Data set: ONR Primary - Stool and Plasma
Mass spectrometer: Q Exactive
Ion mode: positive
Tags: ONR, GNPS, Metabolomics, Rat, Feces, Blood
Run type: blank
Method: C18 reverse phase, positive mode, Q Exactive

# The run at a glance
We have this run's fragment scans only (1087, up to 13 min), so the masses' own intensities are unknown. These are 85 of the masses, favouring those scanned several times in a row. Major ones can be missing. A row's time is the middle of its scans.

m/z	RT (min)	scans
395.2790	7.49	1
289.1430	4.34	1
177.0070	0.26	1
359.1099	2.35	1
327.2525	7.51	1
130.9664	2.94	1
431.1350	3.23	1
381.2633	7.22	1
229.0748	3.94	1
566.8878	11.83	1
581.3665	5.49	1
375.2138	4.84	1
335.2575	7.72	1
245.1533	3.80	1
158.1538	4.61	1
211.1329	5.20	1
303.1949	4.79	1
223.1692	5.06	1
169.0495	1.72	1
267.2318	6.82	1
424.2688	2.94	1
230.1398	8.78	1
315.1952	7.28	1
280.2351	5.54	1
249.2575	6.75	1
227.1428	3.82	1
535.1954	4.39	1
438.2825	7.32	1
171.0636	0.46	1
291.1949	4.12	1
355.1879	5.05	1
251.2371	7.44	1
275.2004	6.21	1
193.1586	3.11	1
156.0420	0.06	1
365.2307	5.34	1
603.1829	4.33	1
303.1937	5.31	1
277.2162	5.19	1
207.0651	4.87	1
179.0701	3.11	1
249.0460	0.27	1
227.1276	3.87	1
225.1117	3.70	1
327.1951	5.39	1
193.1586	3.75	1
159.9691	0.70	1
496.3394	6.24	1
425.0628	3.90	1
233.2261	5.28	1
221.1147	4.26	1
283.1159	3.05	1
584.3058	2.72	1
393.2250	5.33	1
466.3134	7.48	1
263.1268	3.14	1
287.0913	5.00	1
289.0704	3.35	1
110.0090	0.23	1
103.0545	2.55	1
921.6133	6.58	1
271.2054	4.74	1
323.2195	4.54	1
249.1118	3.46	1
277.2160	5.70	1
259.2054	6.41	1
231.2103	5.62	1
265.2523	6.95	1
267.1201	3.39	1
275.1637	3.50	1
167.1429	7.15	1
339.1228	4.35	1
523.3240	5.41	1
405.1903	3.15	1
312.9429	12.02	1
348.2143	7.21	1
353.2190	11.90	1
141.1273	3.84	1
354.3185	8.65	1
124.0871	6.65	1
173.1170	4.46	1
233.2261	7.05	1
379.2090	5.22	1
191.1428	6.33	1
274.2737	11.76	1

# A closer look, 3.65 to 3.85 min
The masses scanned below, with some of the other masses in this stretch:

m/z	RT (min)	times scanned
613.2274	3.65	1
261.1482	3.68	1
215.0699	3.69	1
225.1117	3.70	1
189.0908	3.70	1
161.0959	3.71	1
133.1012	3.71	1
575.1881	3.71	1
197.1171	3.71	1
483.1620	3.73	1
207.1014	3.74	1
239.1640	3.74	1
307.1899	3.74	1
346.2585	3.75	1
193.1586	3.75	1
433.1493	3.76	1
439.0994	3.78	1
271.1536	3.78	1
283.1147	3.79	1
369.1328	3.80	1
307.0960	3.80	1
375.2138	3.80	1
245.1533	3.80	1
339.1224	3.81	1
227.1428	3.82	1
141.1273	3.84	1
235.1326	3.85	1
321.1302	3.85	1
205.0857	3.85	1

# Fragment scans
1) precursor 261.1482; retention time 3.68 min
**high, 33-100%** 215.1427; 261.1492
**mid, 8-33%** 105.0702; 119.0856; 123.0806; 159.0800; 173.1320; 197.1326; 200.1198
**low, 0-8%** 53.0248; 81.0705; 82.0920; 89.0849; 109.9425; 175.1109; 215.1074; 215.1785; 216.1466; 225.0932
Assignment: Ion C16H21O3+, likely [M+H]+ of C16H20O3; structure open.
Peak formulas, by exact mass:
- 81.0705 C6H9+ (C10H12O3 lost)
- 105.0702 C8H9+ (C8H12O3 lost)
- 119.0856 C9H11+ (C7H10O3 lost)
- 123.0806 C8H11O+ (C8H10O2 lost)
- 159.0800 C11H11O+ (C5H10O2 lost)
- 173.1320 C13H17+ (C3H4O3 lost)
- 197.1326 C15H17+ (CH2O2 + H2O lost)
- 200.1198 C14H16O+•
- 215.1074 C14H15O2+ (C2H6O lost)
- 215.1427 C15H19O+ (CH2O2 lost)
- 261.1492 C16H21O3+ precursor

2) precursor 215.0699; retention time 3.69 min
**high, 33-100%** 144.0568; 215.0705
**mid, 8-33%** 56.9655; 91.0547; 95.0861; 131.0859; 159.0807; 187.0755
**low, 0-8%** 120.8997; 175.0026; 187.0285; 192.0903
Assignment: Ion C13H11O3+, likely [M+H]+ of C13H10O3; structure open.
Peak formulas, by exact mass:
- 91.0547 C7H7+ (C6H4O3 lost)
- 131.0859 C10H11+ (C3O3 lost)
- 144.0568 C10H8O+•
- 159.0807 C11H11O+ (C2O2 lost)
- 187.0755 C12H11O2+ (CO lost)
- 215.0705 C13H11O3+ precursor

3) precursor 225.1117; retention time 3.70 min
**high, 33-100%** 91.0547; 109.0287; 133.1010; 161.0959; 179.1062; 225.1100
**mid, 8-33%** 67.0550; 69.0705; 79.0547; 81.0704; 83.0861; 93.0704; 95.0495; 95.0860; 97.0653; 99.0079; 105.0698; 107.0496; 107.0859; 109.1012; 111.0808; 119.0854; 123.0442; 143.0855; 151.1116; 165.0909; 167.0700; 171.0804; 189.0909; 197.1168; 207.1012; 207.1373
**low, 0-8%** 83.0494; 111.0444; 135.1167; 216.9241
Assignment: Precursor loses 2 H2O to 189.0909, CH2O2 to 179.1062, CH2O2 + H2O to 161.0959, C2H2O3 to 151.1116. By mass alone: 151.1116 C10H15O+, 135.1167 C10H15+, 133.1010 C10H13+, 123.0442 C7H7O2+, 119.0854 C9H11+, 111.0808 C7H11O+, 111.0444 C6H7O2+, 109.1012 C8H13+, 109.0287 C6H5O2+, 107.0859 C8H11+, 107.0496 C7H7O+, 105.0698 C8H9+, 99.0079 C4H3O3+, 97.0653 C6H9O+, 95.0860 C7H11+, 95.0495 C6H7O+, 93.0704 C7H9+, 91.0547 C7H7+, 83.0861 C6H11+, 83.0494 C5H7O+, 81.0704 C6H9+, 79.0547 C6H7+, 69.0705 C5H9+. Commonly read as 91.0547 (benzyl or tropylium), though other structures fit. Formula: undetermined. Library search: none.

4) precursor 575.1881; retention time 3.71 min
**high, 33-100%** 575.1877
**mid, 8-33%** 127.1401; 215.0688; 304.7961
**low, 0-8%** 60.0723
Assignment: Tentative composition C30H32NaO10+. This scan alone may not settle the call.

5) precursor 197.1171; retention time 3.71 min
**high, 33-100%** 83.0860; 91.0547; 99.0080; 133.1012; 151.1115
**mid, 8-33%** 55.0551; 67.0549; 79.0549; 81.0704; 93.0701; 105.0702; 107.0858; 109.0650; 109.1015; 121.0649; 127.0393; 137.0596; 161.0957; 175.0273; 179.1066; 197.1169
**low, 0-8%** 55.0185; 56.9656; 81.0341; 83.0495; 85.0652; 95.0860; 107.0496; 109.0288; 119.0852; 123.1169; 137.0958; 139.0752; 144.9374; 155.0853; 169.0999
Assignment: Ion formula C11H17O3+; adduct and structure open.
Peak formulas, by exact mass:
- 55.0185 C3H3O+ (C8H14O2 lost)
- 55.0551 C4H7+ (C7H10O3 lost)
- 67.0549 C5H7+ (C6H10O3 lost)
- 79.0549 C6H7+ (C5H10O3 lost)
- 81.0341 C5H5O+ (C6H12O2 lost)
- 81.0704 C6H9+ (C5H8O3 lost)
- 83.0495 C5H7O+ (C6H10O2 lost)
- 83.0860 C6H11+ (C5H6O3 lost)
- 85.0652 C5H9O+ (C6H8O2 lost)
- 91.0547 C7H7+ (C4H10O3 lost)
- 93.0701 C7H9+ (C4H8O3 lost)
- 95.0860 C7H11+ (C4H6O3 lost)
- 99.0080 C4H3O3+ (C7H14 lost)
- 105.0702 C8H9+ (C3H8O3 lost)
- 107.0496 C7H7O+ (C4H10O2 lost)
- 107.0858 C8H11+ (C3H6O3 lost)
- 109.0288 C6H5O2+ (C5H12O lost)
- 109.0650 C7H9O+ (C4H8O2 lost)
- 109.1015 C8H13+ (C3H4O3 lost)
- 119.0852 C9H11+ (C2H6O3 lost)
- 121.0649 C8H9O+ (C3H8O2 lost)
- 123.1169 C9H15+ (C2H2O3 lost)
- 127.0393 C6H7O3+ (C5H10 lost)
- 133.1012 C10H13+ (CH2O2 + H2O lost)
- 137.0596 C8H9O2+ (C3H8O lost)
- 137.0958 C9H13O+ (C2H4O2 lost)
- 139.0752 C8H11O2+ (C3H6O lost)
- 151.1115 C10H15O+ (CH2O2 lost)
- 161.0957 C11H13O+ (2 H2O lost)
- 179.1066 C11H15O2+ (H2O lost)
- 197.1169 C11H17O3+ precursor

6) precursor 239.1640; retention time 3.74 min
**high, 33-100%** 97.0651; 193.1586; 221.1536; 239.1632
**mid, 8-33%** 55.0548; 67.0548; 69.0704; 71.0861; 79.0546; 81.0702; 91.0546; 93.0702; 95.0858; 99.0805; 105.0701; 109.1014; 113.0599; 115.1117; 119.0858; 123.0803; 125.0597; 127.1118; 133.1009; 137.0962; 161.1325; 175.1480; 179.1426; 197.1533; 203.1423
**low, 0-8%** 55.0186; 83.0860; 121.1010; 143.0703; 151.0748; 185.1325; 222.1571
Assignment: Ion formula C14H23O3+; adduct and structure open.
Peak formulas, by exact mass:
- 55.0186 C3H3O+ (C11H20O2 lost)
- 55.0548 C4H7+ (C10H16O3 lost)
- 67.0548 C5H7+ (C9H16O3 lost)
- 69.0704 C5H9+ (C9H14O3 lost)
- 71.0861 C5H11+ (C9H12O3 lost)
- 79.0546 C6H7+ (C8H16O3 lost)
- 81.0702 C6H9+ (C8H14O3 lost)
- 83.0860 C6H11+ (C8H12O3 lost)
- 91.0546 C7H7+ (C7H16O3 lost)
- 93.0702 C7H9+ (C7H14O3 lost)
- 95.0858 C7H11+ (C7H12O3 lost)
- 97.0651 C6H9O+ (C8H14O2 lost)
- 99.0805 C6H11O+ (C8H12O2 lost)
- 105.0701 C8H9+ (C6H14O3 lost)
- 109.1014 C8H13+ (C6H10O3 lost)
- 113.0599 C6H9O2+ (C8H14O lost)
- 115.1117 C7H15O+ (C7H8O2 lost)
- 119.0858 C9H11+ (C5H12O3 lost)
- 121.1010 C9H13+ (C5H10O3 lost)
- 123.0803 C8H11O+ (C6H12O2 lost)
- 125.0597 C7H9O2+ (C7H14O lost)
- 127.1118 C8H15O+ (C6H8O2 lost)
- 133.1009 C10H13+ (C4H10O3 lost)
- 137.0962 C9H13O+ (C5H10O2 lost)
- 143.0703 C7H11O3+ (C7H12 lost)
- 151.0748 C9H11O2+ (C5H12O lost)
- 161.1325 C12H17+ (C2H6O3 lost)
- 175.1480 C13H19+ (CH2O2 + H2O lost)
- 179.1426 C12H19O+ (C2H4O2 lost)
- 185.1325 C14H17+ (3 H2O lost)
- 193.1586 C13H21O+ (CH2O2 lost)
- 197.1533 C12H21O2+ (C2H2O lost)
- 221.1536 C14H21O2+ (H2O lost)
- 239.1632 C14H23O3+ precursor
Structure candidates for C14H22O3 [M+H]+, most likely first:
- 3,4-Dimethyl-5-pentyl-2-furanpropanoic acid, CCCCCc1oc(CCC(=O)O)c(C)c1C: 0.07
- other: 0.93

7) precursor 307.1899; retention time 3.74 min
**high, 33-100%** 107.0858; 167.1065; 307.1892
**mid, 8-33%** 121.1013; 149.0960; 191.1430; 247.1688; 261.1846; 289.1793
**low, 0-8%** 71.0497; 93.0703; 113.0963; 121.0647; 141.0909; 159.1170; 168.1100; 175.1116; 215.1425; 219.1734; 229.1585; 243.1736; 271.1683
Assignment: Tentative composition C18H27O4+.
Peak formulas, by exact mass:
- 93.0703 C7H9+
- 107.0858 C8H11+
- 113.0963 C7H13O+ (C11H14O3 lost)
- 121.1013 C9H13+ (C9H14O4 lost)
- 141.0909 C8H13O2+ (C10H14O2 lost)
- 149.0960 C10H13O+ (C8H14O3 lost)
- 159.1170 C12H15+ (C6H12O4 lost)
- 167.1065 C10H15O2+ (C8H12O2 lost)
- 175.1116 C12H15O+ (C6H12O3 lost)
- 191.1430 C13H19O+ (C5H8O3 lost)
- 247.1688 C16H23O2+ (C2H4O2 lost)
- 261.1846 C17H25O2+ (CH2O2 lost)
- 307.1892 C18H27O4+ precursor

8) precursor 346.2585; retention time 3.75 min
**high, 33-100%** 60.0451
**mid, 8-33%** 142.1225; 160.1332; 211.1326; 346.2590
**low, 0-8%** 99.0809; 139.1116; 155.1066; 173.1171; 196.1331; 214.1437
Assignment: By mass alone: 160.1332 C8H18NO2+, 142.1225 C8H16NO+. Formula: undetermined. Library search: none.

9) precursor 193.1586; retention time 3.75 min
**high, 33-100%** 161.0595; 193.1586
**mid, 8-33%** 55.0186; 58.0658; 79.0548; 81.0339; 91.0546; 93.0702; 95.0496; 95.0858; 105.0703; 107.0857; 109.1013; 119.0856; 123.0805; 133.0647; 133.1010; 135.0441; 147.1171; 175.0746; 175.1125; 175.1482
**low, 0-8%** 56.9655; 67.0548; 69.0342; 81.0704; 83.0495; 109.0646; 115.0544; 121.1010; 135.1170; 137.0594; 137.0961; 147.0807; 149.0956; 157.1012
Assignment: Ion formula C13H21O+; adduct and structure open.
Peak formulas, by exact mass:
- 55.0186 C3H3O+ (C10H18 lost)
- 67.0548 C5H7+ (C8H14O lost)
- 69.0342 C4H5O+ (C9H16 lost)
- 79.0548 C6H7+ (C7H14O lost)
- 81.0339 C5H5O+ (C8H16 lost)
- 81.0704 C6H9+ (C7H12O lost)
- 83.0495 C5H7O+ (C8H14 lost)
- 91.0546 C7H7+ (C6H14O lost)
- 93.0702 C7H9+ (C6H12O lost)
- 95.0496 C6H7O+ (C7H14 lost)
- 95.0858 C7H11+ (C6H10O lost)
- 105.0703 C8H9+ (C5H12O lost)
- 107.0857 C8H11+ (C5H10O lost)
- 109.0646 C7H9O+ (C6H12 lost)
- 109.1013 C8H13+ (C5H8O lost)
- 119.0856 C9H11+ (C4H10O lost)
- 121.1010 C9H13+ (C4H8O lost)
- 123.0805 C8H11O+ (C5H10 lost)
- 133.1010 C10H13+ (C3H8O lost)
- 135.1170 C10H15+ (C3H6O lost)
- 137.0961 C9H13O+ (C4H8 lost)
- 147.1171 C11H15+ (C2H6O lost)
- 149.0956 C10H13O+ (C3H8 lost)
- 175.1482 C13H19+ (H2O lost)
- 193.1586 C13H21O+ precursor

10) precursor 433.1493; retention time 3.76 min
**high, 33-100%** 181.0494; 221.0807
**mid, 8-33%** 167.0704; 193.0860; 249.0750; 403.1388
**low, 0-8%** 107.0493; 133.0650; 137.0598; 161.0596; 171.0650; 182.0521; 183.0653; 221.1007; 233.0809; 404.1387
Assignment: Ion C22H25O9+, likely [M+H]+ of C22H24O9; structure open.
Peak formulas, by exact mass:
- 107.0493 C7H7O+
- 133.0650 C9H9O+
- 137.0598 C8H9O2+
- 161.0596 C10H9O2+
- 167.0704 C9H11O3+
- 181.0494 C9H9O4+
- 193.0860 C11H13O3+
- 221.0807 C12H13O4+
- 233.0809 C13H13O4+
- 403.1388 C21H23O8+ (CH2O lost)
Structure candidates for C22H24O9 [M+H]+, most likely first:
- C=C(C(=O)c1cc(OC)c(O)c(OC)c1)C(CO)C(=O)c1cc(OC)c(O)c(OC)c1: 0.18
- COc1cc(C2OC(=O)C3C(c4cc(OC)c(O)c(OC)c4)OCC23)cc(OC)c1O (in silico): 0.09
- other: 0.73

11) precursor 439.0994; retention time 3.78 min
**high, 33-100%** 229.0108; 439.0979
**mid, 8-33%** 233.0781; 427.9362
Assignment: Ion C21H20NaO9+, likely [M+Na]+ of C21H20O9; structure open.
Peak formulas, by exact mass:
- 229.0108 C10H6NaO5+
- 233.0781 C11H14NaO4+
- 439.0979 C21H20NaO9+ precursor
Structure candidates for C21H20O9 [M+Na]+, most likely first:
- Cleomiscosin C, COc1cc(C2Oc3c(OC)cc4ccc(=O)oc4c3OC2CO)cc(OC)c1O: 0.35
- Aleuritin, COc1cc(C2Oc3c(OC)cc4oc(=O)ccc4c3OC2CO)cc(OC)c1O: 0.07
- COc1cc2ccc(=O)oc2c2c1OC(CO)C(c1ccc(O)c(OC)c1OC)O2: 0.06
- COc1cc(C2Oc3c(CO)cc4ccc(=O)oc4c3OC2CO)cc(CO)c1O: 0.05
- COc1cc(C2Oc3c(c(CO)cc4ccc(=O)oc34)OC2CO)cc(CO)c1O: 0.03
- other: 0.44

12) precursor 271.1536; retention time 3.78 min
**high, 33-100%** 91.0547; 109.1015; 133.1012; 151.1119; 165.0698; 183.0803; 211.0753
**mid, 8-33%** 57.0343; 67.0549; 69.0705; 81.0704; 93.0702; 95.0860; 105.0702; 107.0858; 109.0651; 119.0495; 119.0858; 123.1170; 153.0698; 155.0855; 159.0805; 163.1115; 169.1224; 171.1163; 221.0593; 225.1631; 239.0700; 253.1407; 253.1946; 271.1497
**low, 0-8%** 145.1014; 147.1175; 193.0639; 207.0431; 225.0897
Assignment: Ion formula C14H23O5+; adduct and structure open.
Peak formulas, by exact mass:
- 57.0343 C3H5O+
- 67.0549 C5H7+
- 69.0705 C5H9+
- 81.0704 C6H9+ (C8H14O5 lost)
- 91.0547 C7H7+ (C7H16O5 lost)
- 93.0702 C7H9+ (C7H14O5 lost)
- 95.0860 C7H11+ (C7H12O5 lost)
- 105.0702 C8H9+ (C6H14O5 lost)
- 107.0858 C8H11+ (C6H12O5 lost)
- 109.0651 C7H9O+ (C7H14O4 lost)
- 109.1015 C8H13+ (C6H10O5 lost)
- 119.0495 C8H7O+
- 119.0858 C9H11+ (C5H12O5 lost)
- 123.1170 C9H15+ (C5H8O5 lost)
- 133.1012 C10H13+ (C4H10O5 lost)
- 145.1014 C11H13+
- 147.1175 C11H15+ (C3H8O5 lost)
- 151.1119 C10H15O+ (C4H8O4 lost)
- 153.0698 C12H9+
- 155.0855 C12H11+
- 159.0805 C11H11O+
- 163.1115 C11H15O+ (C3H8O4 lost)
- 169.1224 C10H17O2+ (C4H6O3 lost)
- 171.1163 C13H15+
- 183.0803 C13H11O+

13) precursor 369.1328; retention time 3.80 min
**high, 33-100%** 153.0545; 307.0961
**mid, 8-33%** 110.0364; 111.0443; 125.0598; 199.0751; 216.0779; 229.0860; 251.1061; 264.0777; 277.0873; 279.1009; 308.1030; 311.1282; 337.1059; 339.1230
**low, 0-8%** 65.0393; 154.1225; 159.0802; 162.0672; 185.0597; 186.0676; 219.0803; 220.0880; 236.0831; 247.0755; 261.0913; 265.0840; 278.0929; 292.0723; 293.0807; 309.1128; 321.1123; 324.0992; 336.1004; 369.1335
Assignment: Ion C21H21O6+, likely [M+H]+ of C21H20O6; structure open.
Peak formulas, by exact mass:
- 65.0393 C5H5+
- 110.0364 C6H6O2+•
- 111.0443 C6H7O2+
- 125.0598 C7H9O2+
- 153.0545 C8H9O3+
- 159.0802 C11H11O+
- 185.0597 C12H9O2+ (C9H12O4 lost)
- 199.0751 C13H11O2+ (C8H10O4 lost)
- 216.0779 C13H12O3+•
- 219.0803 C16H11O+ (C5H10O5 lost)
- 229.0860 C14H13O3+ (C7H8O3 lost)
- 247.0755 C17H11O2+ (C4H10O4 lost)
- 261.0913 C18H13O2+ (C3H8O4 lost)
- 264.0777 C17H12O3+•
- 277.0873 C18H13O3+ (C3H8O3 lost)
- 293.0807 C18H13O4+ (C3H8O2 lost)
- 309.1128 C19H17O4+ (C2H4O2 lost)
- 311.1282 C19H19O4+ (C2H2O2 lost)
- 321.1123 C20H17O4+ (CH4O2 lost)
- 339.1230 C20H19O5+ (CH2O lost)
- 369.1335 C21H21O6+ precursor

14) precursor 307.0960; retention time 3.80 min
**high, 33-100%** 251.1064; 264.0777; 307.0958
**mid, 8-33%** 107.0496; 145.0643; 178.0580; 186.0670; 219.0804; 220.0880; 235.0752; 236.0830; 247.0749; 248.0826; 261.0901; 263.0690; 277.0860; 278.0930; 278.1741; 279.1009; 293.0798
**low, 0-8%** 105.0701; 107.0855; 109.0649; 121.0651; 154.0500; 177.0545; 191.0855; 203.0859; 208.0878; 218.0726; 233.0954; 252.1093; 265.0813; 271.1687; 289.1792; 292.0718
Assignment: Ion C19H15O4+, likely [M+H]+ of C19H14O4; structure open.
Peak formulas, by exact mass:
- 105.0701 C8H9+
- 107.0496 C7H7O+
- 109.0649 C7H9O+ (C12H6O3 lost)
- 121.0651 C8H9O+ (C11H6O3 lost)
- 145.0643 C10H9O+ (C9H6O3 lost)
- 177.0545 C10H9O3+ (C9H6O lost)
- 186.0670 C12H10O2+•
- 191.0855 C15H11+ (C4H4O4 lost)
- 219.0804 C16H11O+ (C3H4O3 lost)
- 220.0880 C16H12O+•
- 235.0752 C16H11O2+ (C3H4O2 lost)
- 236.0830 C16H12O2+•
- 247.0749 C17H11O2+ (C2H4O2 lost)
- 251.1064 C17H15O2+ (C2O2 lost)
- 264.0777 C17H12O3+•
- 277.0860 C18H13O3+ (CH2O lost)
- 307.0958 C19H15O4+ precursor

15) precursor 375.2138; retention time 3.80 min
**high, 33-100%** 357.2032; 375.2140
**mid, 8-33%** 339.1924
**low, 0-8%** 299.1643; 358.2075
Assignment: Ion C20H32NaO5+, likely [M+Na]+ of C20H32O5; structure open.

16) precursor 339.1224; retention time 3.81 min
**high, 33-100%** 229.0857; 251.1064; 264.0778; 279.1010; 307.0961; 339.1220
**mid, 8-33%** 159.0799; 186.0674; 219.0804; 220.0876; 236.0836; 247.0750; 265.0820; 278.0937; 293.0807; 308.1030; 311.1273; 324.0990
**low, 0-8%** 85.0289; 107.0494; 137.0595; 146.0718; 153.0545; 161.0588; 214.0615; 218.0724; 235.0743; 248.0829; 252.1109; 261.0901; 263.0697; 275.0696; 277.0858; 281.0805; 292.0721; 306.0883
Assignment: Ion formula C20H19O5+; adduct and structure open.
Peak formulas, by exact mass:
- 85.0289 C4H5O2+
- 107.0494 C7H7O+
- 137.0595 C8H9O2+
- 153.0545 C8H9O3+ (C12H10O2 lost)
- 159.0799 C11H11O+ (C9H8O4 lost)
- 186.0674 C12H10O2+•
- 219.0804 C16H11O+ (C4H8O4 lost)
- 229.0857 C14H13O3+ (C6H6O2 lost)
- 236.0836 C16H12O2+•
- 247.0750 C17H11O2+ (C3H8O3 lost)
- 251.1064 C17H15O2+ (C3H4O3 lost)
- 264.0778 C17H12O3+•
- 277.0858 C18H13O3+ (C2H6O2 lost)
- 278.0937 C18H14O3+•
- 281.0805 C17H13O4+ (C3H6O lost)
- 293.0807 C18H13O4+ (C2H6O lost)
- 324.0990 C19H16O5+•
- 339.1220 C20H19O5+ precursor

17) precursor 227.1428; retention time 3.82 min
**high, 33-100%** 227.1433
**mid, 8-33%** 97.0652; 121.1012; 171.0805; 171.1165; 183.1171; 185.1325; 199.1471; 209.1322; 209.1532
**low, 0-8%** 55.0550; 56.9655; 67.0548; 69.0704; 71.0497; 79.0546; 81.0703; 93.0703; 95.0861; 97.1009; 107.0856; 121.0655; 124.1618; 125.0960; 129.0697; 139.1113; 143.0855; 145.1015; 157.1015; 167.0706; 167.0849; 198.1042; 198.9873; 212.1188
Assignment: Ion formula C16H19O+; adduct and structure open.
Peak formulas, by exact mass:
- 55.0550 C4H7+ (C12H12O lost)
- 67.0548 C5H7+ (C11H12O lost)
- 69.0704 C5H9+ (C11H10O lost)
- 71.0497 C4H7O+ (C12H12 lost)
- 79.0546 C6H7+ (C10H12O lost)
- 81.0703 C6H9+ (C10H10O lost)
- 93.0703 C7H9+ (C9H10O lost)
- 95.0861 C7H11+ (C9H8O lost)
- 97.0652 C6H9O+ (C10H10 lost)
- 97.1009 C7H13+ (C9H6O lost)
- 107.0856 C8H11+ (C8H8O lost)
- 121.0655 C8H9O+ (C8H10 lost)
- 121.1012 C9H13+ (C7H6O lost)
- 125.0960 C8H13O+ (C8H6 lost)
- 129.0697 C10H9+ (C6H10O lost)
- 139.1113 C9H15O+ (C7H4 lost)
- 143.0855 C11H11+ (C5H8O lost)
- 145.1015 C11H13+ (C5H6O lost)
- 157.1015 C12H13+ (C4H6O lost)
- 167.0849 C13H11+ (C3H8O lost)
- 171.0805 C12H11O+ (C4H8 lost)
- 171.1165 C13H15+ (C3H4O lost)
- 183.1171 C14H15+ (C2H4O lost)
- 185.1325 C14H17+ (C2H2O lost)
- 198.1042 C14H14O+•
- 209.1322 C16H17+ (H2O lost)
- 227.1433 C16H19O+ precursor

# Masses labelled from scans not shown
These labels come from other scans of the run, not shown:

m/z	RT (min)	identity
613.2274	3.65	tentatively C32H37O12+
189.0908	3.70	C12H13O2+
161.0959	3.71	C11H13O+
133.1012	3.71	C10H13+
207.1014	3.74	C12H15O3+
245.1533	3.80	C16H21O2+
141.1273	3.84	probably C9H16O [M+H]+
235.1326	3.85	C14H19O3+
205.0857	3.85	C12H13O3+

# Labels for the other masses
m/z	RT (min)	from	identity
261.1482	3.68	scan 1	probably C16H20O3 [M+H]+
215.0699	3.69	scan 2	probably C13H10O3 [M+H]+
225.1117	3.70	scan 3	not assigned
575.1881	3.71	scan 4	tentatively C30H32NaO10+
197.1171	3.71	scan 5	C11H17O3+
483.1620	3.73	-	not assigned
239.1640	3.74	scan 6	C14H23O3+
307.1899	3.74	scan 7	tentatively C18H27O4+
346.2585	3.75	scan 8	not assigned
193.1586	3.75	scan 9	C13H21O+
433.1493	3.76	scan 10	probably C22H24O9 [M+H]+
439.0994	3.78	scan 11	probably C21H20O9 [M+Na]+
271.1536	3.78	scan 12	C14H23O5+
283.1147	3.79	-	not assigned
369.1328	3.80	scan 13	probably C21H20O6 [M+H]+
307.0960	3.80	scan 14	probably C19H14O4 [M+H]+
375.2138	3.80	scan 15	probably C20H32O5 [M+Na]+
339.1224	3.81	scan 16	C20H19O5+
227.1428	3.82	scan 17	C16H19O+
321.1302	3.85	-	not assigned